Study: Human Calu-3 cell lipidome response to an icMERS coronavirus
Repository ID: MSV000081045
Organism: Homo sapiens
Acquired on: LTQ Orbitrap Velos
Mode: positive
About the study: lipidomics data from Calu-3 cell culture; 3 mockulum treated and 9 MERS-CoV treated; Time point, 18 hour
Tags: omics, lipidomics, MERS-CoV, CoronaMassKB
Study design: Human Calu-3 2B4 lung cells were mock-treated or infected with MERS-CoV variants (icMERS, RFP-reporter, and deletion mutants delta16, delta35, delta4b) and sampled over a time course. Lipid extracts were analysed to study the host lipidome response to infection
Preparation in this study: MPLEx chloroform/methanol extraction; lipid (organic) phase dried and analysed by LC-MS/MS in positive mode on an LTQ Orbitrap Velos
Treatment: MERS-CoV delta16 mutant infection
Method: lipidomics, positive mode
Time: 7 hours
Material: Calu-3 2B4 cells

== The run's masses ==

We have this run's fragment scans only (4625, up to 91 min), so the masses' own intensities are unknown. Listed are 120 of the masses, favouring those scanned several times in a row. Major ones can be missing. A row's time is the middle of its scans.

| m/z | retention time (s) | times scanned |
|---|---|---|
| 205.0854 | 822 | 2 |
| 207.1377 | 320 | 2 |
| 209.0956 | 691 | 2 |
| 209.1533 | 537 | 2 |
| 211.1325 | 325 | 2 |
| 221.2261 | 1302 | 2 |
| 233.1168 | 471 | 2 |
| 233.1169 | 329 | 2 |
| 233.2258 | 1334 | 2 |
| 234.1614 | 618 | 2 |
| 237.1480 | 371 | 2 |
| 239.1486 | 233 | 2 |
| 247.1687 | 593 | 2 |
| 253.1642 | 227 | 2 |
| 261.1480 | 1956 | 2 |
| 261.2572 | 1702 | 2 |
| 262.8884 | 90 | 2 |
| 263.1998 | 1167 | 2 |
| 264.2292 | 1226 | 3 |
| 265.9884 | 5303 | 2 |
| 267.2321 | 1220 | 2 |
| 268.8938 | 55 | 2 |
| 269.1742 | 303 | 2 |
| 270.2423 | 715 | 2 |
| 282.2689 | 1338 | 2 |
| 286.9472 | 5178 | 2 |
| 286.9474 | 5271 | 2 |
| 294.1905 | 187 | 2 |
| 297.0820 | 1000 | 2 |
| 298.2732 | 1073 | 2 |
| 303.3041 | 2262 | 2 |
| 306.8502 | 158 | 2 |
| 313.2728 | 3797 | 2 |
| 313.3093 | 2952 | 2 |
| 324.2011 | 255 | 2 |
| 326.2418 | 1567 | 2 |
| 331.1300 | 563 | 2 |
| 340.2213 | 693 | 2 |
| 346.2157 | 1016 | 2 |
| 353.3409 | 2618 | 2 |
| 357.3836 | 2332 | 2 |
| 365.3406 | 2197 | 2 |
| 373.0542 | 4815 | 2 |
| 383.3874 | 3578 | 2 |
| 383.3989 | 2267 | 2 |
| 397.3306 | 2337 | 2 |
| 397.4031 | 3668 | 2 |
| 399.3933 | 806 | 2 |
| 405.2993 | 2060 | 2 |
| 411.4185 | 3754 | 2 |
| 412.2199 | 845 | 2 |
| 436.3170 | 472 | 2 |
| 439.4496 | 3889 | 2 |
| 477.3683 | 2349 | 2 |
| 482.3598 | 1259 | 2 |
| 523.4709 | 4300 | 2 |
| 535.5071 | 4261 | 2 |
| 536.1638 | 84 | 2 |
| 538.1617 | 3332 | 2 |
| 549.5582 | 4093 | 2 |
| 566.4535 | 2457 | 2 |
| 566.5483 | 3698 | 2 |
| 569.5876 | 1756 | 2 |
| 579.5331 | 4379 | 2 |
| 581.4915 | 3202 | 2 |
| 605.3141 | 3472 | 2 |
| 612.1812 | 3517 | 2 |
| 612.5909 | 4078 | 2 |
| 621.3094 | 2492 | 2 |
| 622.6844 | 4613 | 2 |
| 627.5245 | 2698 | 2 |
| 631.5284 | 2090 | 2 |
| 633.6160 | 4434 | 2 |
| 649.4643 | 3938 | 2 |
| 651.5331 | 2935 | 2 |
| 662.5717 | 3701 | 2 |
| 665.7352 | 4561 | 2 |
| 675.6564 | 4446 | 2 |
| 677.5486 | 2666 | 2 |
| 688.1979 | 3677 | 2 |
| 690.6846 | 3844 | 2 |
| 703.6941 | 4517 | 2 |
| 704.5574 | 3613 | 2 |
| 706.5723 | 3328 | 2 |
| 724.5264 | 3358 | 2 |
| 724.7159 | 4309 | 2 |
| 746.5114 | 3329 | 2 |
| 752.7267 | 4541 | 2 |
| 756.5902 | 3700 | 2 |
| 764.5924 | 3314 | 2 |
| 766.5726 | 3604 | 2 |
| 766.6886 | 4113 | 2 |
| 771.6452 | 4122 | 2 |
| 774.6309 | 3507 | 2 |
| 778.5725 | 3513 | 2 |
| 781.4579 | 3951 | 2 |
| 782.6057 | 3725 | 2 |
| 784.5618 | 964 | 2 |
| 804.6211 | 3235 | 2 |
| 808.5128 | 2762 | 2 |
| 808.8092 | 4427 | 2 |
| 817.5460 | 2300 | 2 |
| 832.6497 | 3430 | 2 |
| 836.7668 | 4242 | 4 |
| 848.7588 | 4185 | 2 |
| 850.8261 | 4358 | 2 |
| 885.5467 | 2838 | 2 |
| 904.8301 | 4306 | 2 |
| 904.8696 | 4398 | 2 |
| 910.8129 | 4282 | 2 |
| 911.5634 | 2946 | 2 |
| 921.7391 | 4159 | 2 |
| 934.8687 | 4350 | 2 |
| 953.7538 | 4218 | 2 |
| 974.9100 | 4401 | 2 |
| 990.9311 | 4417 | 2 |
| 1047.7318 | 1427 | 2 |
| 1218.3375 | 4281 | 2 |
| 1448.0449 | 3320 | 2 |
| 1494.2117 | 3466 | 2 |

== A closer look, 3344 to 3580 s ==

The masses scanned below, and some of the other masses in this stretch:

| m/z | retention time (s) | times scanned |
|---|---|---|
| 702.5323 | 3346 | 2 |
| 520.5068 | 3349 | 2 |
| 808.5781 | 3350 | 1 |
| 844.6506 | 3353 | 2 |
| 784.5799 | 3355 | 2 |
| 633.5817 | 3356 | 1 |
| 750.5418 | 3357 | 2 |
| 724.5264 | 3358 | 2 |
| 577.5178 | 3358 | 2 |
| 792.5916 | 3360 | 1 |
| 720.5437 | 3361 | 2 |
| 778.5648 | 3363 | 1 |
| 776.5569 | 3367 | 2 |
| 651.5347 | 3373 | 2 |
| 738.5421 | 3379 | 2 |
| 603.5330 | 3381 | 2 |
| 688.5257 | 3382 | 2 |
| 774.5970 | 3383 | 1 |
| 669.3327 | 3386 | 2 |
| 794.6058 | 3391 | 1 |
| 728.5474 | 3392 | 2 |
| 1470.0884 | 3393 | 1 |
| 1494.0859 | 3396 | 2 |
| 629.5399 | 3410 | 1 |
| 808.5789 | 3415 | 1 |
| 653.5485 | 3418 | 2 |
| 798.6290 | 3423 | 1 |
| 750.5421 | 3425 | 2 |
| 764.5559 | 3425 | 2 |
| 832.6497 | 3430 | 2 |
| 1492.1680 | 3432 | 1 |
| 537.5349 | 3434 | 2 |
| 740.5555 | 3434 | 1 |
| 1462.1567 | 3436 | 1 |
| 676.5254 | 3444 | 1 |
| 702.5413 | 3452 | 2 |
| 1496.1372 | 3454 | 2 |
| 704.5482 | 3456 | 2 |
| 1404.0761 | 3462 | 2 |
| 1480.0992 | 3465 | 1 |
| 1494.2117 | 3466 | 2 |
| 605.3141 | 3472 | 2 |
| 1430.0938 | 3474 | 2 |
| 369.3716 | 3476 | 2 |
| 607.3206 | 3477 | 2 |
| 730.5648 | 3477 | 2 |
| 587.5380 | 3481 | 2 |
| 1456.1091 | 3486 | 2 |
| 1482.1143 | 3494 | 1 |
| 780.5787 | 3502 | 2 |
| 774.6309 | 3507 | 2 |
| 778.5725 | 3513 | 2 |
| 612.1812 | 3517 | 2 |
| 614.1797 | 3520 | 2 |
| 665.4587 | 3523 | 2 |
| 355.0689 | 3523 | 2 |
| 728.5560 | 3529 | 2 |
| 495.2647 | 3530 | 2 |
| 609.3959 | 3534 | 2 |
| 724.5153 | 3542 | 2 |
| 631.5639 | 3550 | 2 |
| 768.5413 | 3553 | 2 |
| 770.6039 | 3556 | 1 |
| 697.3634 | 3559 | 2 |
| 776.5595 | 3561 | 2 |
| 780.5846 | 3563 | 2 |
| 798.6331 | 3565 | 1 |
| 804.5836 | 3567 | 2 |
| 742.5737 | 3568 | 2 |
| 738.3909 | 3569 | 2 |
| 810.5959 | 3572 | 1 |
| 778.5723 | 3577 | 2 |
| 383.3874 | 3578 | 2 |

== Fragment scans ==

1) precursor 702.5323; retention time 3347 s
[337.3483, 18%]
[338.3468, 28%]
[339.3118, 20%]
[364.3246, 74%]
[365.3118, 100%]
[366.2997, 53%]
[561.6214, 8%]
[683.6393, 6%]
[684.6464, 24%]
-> Best ion formula, uncertain: C39H75NO7P+. What was isolated is the M+2 isotope of that ion.

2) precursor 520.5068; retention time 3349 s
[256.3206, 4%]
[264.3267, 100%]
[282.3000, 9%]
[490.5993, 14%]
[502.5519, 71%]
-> The ion is C34H66NO2+. This scan alone may not settle the call. Some main peaks are unassigned, so the spectrum may be mixed.

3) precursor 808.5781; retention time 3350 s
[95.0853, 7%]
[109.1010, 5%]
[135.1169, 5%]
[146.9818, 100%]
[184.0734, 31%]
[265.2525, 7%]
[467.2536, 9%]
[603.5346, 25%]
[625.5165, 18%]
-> A weak lead: PC 36:2, C44H84NO8P, [M+Na]+. This scan alone may not settle the call. Confidence 0.65.
Peak assignments: 95.0853 = C7H11+; 109.1010 = C8H13+; 135.1169 = C10H15+; 146.9818 = C2H5NaO4P+; 265.2525 = C18H33O+; 467.2536 = C23H41NaO6P+; 603.5346 = C39H71O4+

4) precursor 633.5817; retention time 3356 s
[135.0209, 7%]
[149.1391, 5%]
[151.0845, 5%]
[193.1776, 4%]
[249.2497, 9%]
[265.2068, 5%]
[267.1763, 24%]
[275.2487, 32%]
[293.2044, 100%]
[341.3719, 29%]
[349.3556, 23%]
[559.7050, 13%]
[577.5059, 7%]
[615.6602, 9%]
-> Best ion formula, uncertain: C41H77O4+. This scan alone may not settle the call. Some main peaks are unassigned, so the spectrum may be mixed.

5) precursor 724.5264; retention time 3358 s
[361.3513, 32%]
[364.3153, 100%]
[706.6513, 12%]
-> Best ion formula, uncertain: C41H75NO7P+. This scan alone may not settle the call.

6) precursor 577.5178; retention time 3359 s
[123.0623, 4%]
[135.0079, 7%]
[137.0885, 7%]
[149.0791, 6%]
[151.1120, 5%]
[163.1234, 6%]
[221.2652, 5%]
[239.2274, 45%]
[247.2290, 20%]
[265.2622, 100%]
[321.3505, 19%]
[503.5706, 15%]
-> The ion is C37H69O4+. This scan alone may not settle the call. Some main peaks are unassigned, so the spectrum may be mixed.

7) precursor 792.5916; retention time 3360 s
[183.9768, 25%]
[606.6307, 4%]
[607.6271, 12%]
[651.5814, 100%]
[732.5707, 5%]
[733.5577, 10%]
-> Best ion formula, uncertain: C46H83NO7P+. Confidence 0.73.
Peak assignments: 651.5814 = C41H80O3P+; 732.5707 = C44H79NO5P+ (loss of C2H4O2)

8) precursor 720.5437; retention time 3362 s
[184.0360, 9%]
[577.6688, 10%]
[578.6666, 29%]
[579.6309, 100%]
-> Best ion formula, uncertain: C39H77NO8P+. What was isolated is the M+2 isotope of that ion.

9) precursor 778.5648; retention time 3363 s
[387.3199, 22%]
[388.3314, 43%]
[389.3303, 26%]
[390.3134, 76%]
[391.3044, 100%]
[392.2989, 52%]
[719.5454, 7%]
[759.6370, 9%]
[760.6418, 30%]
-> Best ion formula, uncertain: C45H79NO7P+. What was isolated is the M+2 isotope of that ion.

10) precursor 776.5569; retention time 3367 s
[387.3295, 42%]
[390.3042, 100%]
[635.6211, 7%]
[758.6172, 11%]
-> The ion is C45H79NO7P+. This scan alone may not settle the call. Confidence 0.98.

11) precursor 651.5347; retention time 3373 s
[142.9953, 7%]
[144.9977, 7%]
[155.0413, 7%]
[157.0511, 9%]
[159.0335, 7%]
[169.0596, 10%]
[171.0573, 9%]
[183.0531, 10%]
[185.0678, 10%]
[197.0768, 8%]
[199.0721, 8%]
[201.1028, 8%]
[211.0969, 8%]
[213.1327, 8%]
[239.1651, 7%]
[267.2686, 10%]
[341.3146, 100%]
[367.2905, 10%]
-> The ion is C43H71O4+. This scan alone may not settle the call. Some main peaks are unassigned, so the spectrum may be mixed.

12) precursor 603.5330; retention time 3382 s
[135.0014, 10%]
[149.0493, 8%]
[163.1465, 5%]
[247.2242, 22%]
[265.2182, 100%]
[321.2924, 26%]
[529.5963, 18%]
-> The ion is C39H71O4+. This scan alone may not settle the call.

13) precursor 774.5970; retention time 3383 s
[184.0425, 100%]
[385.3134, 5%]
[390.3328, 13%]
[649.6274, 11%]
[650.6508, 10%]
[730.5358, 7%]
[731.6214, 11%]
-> Best ion formula, uncertain: C43H85NO8P+. This scan alone may not settle the call. Confidence 0.70.
Peak assignments: 730.5358 = C40H77NO8P+ (loss of C3H8)

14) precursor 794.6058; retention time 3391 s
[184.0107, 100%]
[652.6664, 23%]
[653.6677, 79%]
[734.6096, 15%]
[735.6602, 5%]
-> Best ion formula, uncertain: C46H85NO7P+. This scan alone may not settle the call. Some main peaks are unassigned, so the spectrum may be mixed.

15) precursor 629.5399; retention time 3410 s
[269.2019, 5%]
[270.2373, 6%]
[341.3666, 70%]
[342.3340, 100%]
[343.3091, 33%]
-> Best ion formula, uncertain: C41H71O4+. What was isolated is the M+2 isotope of that ion.

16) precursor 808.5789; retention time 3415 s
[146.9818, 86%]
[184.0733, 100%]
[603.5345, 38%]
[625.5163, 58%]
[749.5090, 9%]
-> Best ion formula, uncertain: C44H84NNaO8P+. This scan alone may not settle the call. Confidence 0.68.
Peak assignments: 146.9818 = C2H5NaO4P+; 603.5345 = C39H71O4+; 749.5090 = C41H75NaO8P+ (loss of C3H9N)

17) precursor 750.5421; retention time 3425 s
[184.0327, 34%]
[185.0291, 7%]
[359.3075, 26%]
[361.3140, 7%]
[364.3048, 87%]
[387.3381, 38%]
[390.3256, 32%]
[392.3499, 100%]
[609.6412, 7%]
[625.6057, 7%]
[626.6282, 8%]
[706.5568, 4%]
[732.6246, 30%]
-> Best ion formula, uncertain: C43H77NO7P+. This scan alone may not settle the call.

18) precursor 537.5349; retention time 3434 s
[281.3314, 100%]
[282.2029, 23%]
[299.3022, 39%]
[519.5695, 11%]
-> The ion is C34H69N2O2+. This scan alone may not settle the call. Some main peaks are unassigned, so the spectrum may be mixed.

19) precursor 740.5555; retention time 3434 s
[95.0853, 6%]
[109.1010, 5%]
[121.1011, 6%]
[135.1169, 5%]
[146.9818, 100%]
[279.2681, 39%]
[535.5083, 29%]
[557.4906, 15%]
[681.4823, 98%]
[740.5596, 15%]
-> Likely formula C40H80NO7P ([M+Na]+, ion C40H80NNaO7P+). Confidence 0.88.
Peak assignments: 95.0853 = C7H11+; 109.1010 = C8H13+; 121.1011 = C9H13+; 135.1169 = C10H15+; 146.9818 = C2H5NaO4P+; 279.2681 = C19H35O+; 535.5083 = C35H67O3+; 681.4823 = C37H71NaO7P+ (loss of C3H9N); 740.5596 = C40H80NNaO7P+ (precursor)

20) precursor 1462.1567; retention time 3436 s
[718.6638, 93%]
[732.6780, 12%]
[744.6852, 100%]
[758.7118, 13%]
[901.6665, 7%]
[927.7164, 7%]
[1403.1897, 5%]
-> Best ion formula, uncertain: C80H164N2NaO14P2+. Another ion of the same compound would help confirm this. Some main peaks are unassigned, so the spectrum may be mixed.

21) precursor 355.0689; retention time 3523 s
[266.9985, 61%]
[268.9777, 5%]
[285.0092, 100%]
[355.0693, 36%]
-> Likely siloxane background ion. Confidence 0.95.

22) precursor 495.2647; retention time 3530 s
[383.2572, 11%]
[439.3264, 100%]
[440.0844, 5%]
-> The ion is C30H40O4P+. This scan alone may not settle the call. Some main peaks are unassigned, so the spectrum may be mixed.

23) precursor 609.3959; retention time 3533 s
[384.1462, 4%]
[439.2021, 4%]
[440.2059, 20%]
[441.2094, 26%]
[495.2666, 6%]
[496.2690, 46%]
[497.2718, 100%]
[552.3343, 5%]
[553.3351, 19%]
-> Best ion formula, uncertain: C38H56O4P+. What was isolated is the M+2 isotope of that ion.

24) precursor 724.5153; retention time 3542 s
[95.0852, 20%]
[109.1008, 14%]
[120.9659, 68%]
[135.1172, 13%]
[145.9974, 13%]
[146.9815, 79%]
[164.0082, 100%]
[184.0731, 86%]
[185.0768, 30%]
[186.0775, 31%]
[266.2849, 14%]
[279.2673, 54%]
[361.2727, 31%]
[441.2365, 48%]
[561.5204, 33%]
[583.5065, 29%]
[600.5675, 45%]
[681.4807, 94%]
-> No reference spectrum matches. No confident formula. Small ions: 135.1172 C10H15+, 109.1008 C8H13+, 95.0852 C7H11+.

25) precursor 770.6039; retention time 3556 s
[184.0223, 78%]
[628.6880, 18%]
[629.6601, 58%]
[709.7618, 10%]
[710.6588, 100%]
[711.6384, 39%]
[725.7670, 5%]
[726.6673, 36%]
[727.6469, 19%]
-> Best ion formula, uncertain: C44H85NO7P+. Some main peaks are unassigned, so the spectrum may be mixed.

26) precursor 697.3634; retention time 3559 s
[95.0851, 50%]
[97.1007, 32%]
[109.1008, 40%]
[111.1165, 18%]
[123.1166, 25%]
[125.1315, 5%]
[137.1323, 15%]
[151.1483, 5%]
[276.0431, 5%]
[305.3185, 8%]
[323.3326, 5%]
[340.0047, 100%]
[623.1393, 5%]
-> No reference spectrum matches. No confident formula. Small ions: 137.1323 C10H17+, 123.1166 C9H15+, 111.1165 C8H15+, 109.1008 C8H13+, 97.1007 C7H13+, 95.0851 C7H11+.

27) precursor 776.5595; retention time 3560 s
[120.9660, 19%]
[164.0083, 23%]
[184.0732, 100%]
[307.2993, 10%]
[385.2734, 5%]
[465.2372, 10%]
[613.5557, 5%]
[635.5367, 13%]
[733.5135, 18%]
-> Best ion formula, uncertain: C45H79NO7P+. This scan alone may not settle the call. Confidence 0.69.
Peak assignments: 184.0732 = C5H15NO4P+; 307.2993 = C21H39O+; 385.2734 = C25H37O3+; 613.5557 = C41H73O3+; 733.5135 = C43H74O7P+ (loss of C2H5N)

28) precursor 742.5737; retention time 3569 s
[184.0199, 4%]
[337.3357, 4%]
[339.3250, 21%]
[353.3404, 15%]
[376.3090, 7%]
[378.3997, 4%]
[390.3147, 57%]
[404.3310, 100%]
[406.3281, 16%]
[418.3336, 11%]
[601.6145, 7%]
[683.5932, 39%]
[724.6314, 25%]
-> Best ion formula, uncertain: C42H81NO7P+. This scan alone may not settle the call. Confidence 0.74.
Peak assignments: 339.3250 = C22H43O2+; 353.3404 = C23H45O2+; 390.3147 = C28H40N+; 404.3310 = C29H42N+

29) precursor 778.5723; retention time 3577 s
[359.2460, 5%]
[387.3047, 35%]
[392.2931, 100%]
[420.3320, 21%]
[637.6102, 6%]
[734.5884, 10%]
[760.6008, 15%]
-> Best ion formula, uncertain: C45H81NO7P+. Confidence 0.59.
Peak assignments: 387.3047 = C29H39+

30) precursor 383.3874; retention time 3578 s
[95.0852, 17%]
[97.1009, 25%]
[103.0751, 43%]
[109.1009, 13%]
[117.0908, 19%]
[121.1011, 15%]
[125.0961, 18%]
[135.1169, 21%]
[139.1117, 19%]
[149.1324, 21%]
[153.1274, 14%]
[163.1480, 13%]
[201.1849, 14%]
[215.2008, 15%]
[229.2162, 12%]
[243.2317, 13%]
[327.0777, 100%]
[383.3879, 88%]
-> Likely formula C25H50O2 ([M+H]+, ion C25H51O2+). Confidence 0.87. Likely class: Fatty Acyls.
Ranked candidates for C25H50O2 [M+H]+: Methyl tetracosanoate, CCCCCCCCCCCCCCCCCCCCCCCC(=O)OC 38%; none of these 62%
Peak assignments: 95.0852 = C7H11+; 97.1009 = C7H13+; 103.0751 = C5H11O2+; 109.1009 = C8H13+; 117.0908 = C6H13O2+; 121.1011 = C9H13+; 125.0961 = C8H13O+; 135.1169 = C10H15+; 139.1117 = C9H15O+; 149.1324 = C11H17+; 153.1274 = C10H17O+; 163.1480 = C12H19+; 201.1849 = C12H25O2+; 215.2008 = C13H27O2+; 229.2162 = C14H29O2+; 243.2317 = C15H31O2+; 383.3879 = C25H51O2+ (precursor)

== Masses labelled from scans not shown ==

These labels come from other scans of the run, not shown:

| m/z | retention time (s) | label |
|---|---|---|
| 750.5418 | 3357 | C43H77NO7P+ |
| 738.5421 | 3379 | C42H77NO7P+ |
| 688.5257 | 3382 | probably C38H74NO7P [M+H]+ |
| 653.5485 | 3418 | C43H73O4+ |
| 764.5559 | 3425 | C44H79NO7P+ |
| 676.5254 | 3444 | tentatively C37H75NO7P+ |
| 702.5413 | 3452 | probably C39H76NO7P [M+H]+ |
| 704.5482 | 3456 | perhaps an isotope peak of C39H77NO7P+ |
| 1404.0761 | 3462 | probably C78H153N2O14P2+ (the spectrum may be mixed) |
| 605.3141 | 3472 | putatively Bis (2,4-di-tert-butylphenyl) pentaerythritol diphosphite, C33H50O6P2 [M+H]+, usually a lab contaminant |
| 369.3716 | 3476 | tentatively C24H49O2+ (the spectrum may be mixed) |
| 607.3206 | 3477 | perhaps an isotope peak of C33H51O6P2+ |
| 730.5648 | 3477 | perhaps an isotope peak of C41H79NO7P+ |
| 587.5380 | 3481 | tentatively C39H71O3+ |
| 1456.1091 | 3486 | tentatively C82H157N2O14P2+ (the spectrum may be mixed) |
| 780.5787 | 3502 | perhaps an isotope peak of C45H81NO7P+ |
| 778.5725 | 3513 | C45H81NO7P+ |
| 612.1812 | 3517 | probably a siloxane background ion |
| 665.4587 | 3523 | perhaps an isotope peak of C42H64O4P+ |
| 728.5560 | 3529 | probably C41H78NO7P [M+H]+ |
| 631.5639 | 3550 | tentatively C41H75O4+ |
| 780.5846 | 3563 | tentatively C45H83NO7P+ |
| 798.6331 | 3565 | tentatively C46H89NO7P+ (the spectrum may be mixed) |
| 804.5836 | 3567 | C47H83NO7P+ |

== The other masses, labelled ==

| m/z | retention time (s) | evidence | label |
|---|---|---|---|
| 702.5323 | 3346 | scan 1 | perhaps an isotope peak of C39H75NO7P+ |
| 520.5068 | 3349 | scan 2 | probably C34H66NO2+ (the spectrum may be mixed) |
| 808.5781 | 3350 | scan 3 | tentatively PC 36:2, C44H84NO8P [M+Na]+ |
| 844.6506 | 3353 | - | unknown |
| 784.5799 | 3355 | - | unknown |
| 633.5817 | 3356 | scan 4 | tentatively C41H77O4+ (the spectrum may be mixed) |
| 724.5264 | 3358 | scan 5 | tentatively C41H75NO7P+ |
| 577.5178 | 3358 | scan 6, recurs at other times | probably C37H69O4+ (the spectrum may be mixed) (perhaps background, or a peak's tail) |
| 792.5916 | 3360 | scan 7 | tentatively C46H83NO7P+ |
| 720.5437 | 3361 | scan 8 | perhaps an isotope peak of C39H77NO8P+ |
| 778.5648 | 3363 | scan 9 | perhaps an isotope peak of C45H79NO7P+ |
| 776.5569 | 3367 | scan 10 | probably C45H79NO7P+ |
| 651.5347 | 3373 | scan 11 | probably C43H71O4+ (the spectrum may be mixed) |
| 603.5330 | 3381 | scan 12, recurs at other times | probably C39H71O4+ (perhaps background, or a peak's tail) |
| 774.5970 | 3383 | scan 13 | tentatively C43H85NO8P+ |
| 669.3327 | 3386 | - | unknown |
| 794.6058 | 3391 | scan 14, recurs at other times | tentatively C46H85NO7P+ (the spectrum may be mixed) (perhaps background, or a peak's tail) |
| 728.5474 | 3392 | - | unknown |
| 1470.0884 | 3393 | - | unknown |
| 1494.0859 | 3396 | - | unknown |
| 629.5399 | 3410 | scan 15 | perhaps an isotope peak of C41H71O4+ |
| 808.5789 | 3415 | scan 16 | tentatively C44H84NNaO8P+ |
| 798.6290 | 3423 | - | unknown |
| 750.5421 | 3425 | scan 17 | tentatively C43H77NO7P+ |
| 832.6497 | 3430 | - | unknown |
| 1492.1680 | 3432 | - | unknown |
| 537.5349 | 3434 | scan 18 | probably C34H69N2O2+ (the spectrum may be mixed) |
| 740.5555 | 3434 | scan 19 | probably C40H80NO7P [M+Na]+ |
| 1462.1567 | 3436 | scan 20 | tentatively C80H164N2NaO14P2+ (the spectrum may be mixed) |
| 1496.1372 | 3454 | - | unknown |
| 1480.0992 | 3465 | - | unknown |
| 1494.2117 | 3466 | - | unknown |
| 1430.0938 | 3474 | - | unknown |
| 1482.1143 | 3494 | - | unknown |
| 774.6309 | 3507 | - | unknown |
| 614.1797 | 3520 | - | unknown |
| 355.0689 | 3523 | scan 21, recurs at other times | probably a siloxane background ion (perhaps background, or a peak's tail) |
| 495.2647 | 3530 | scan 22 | probably C30H40O4P+ (the spectrum may be mixed) |
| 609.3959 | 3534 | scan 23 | perhaps an isotope peak of C38H56O4P+ |
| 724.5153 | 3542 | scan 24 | unknown |
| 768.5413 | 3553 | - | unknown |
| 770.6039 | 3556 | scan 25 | tentatively C44H85NO7P+ (the spectrum may be mixed) |
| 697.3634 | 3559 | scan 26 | unknown |
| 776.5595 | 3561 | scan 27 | tentatively C45H79NO7P+ |
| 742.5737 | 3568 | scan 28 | tentatively C42H81NO7P+ |
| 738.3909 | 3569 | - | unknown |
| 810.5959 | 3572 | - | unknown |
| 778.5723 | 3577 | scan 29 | tentatively C45H81NO7P+ |
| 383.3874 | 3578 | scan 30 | probably C25H50O2 [M+H]+ |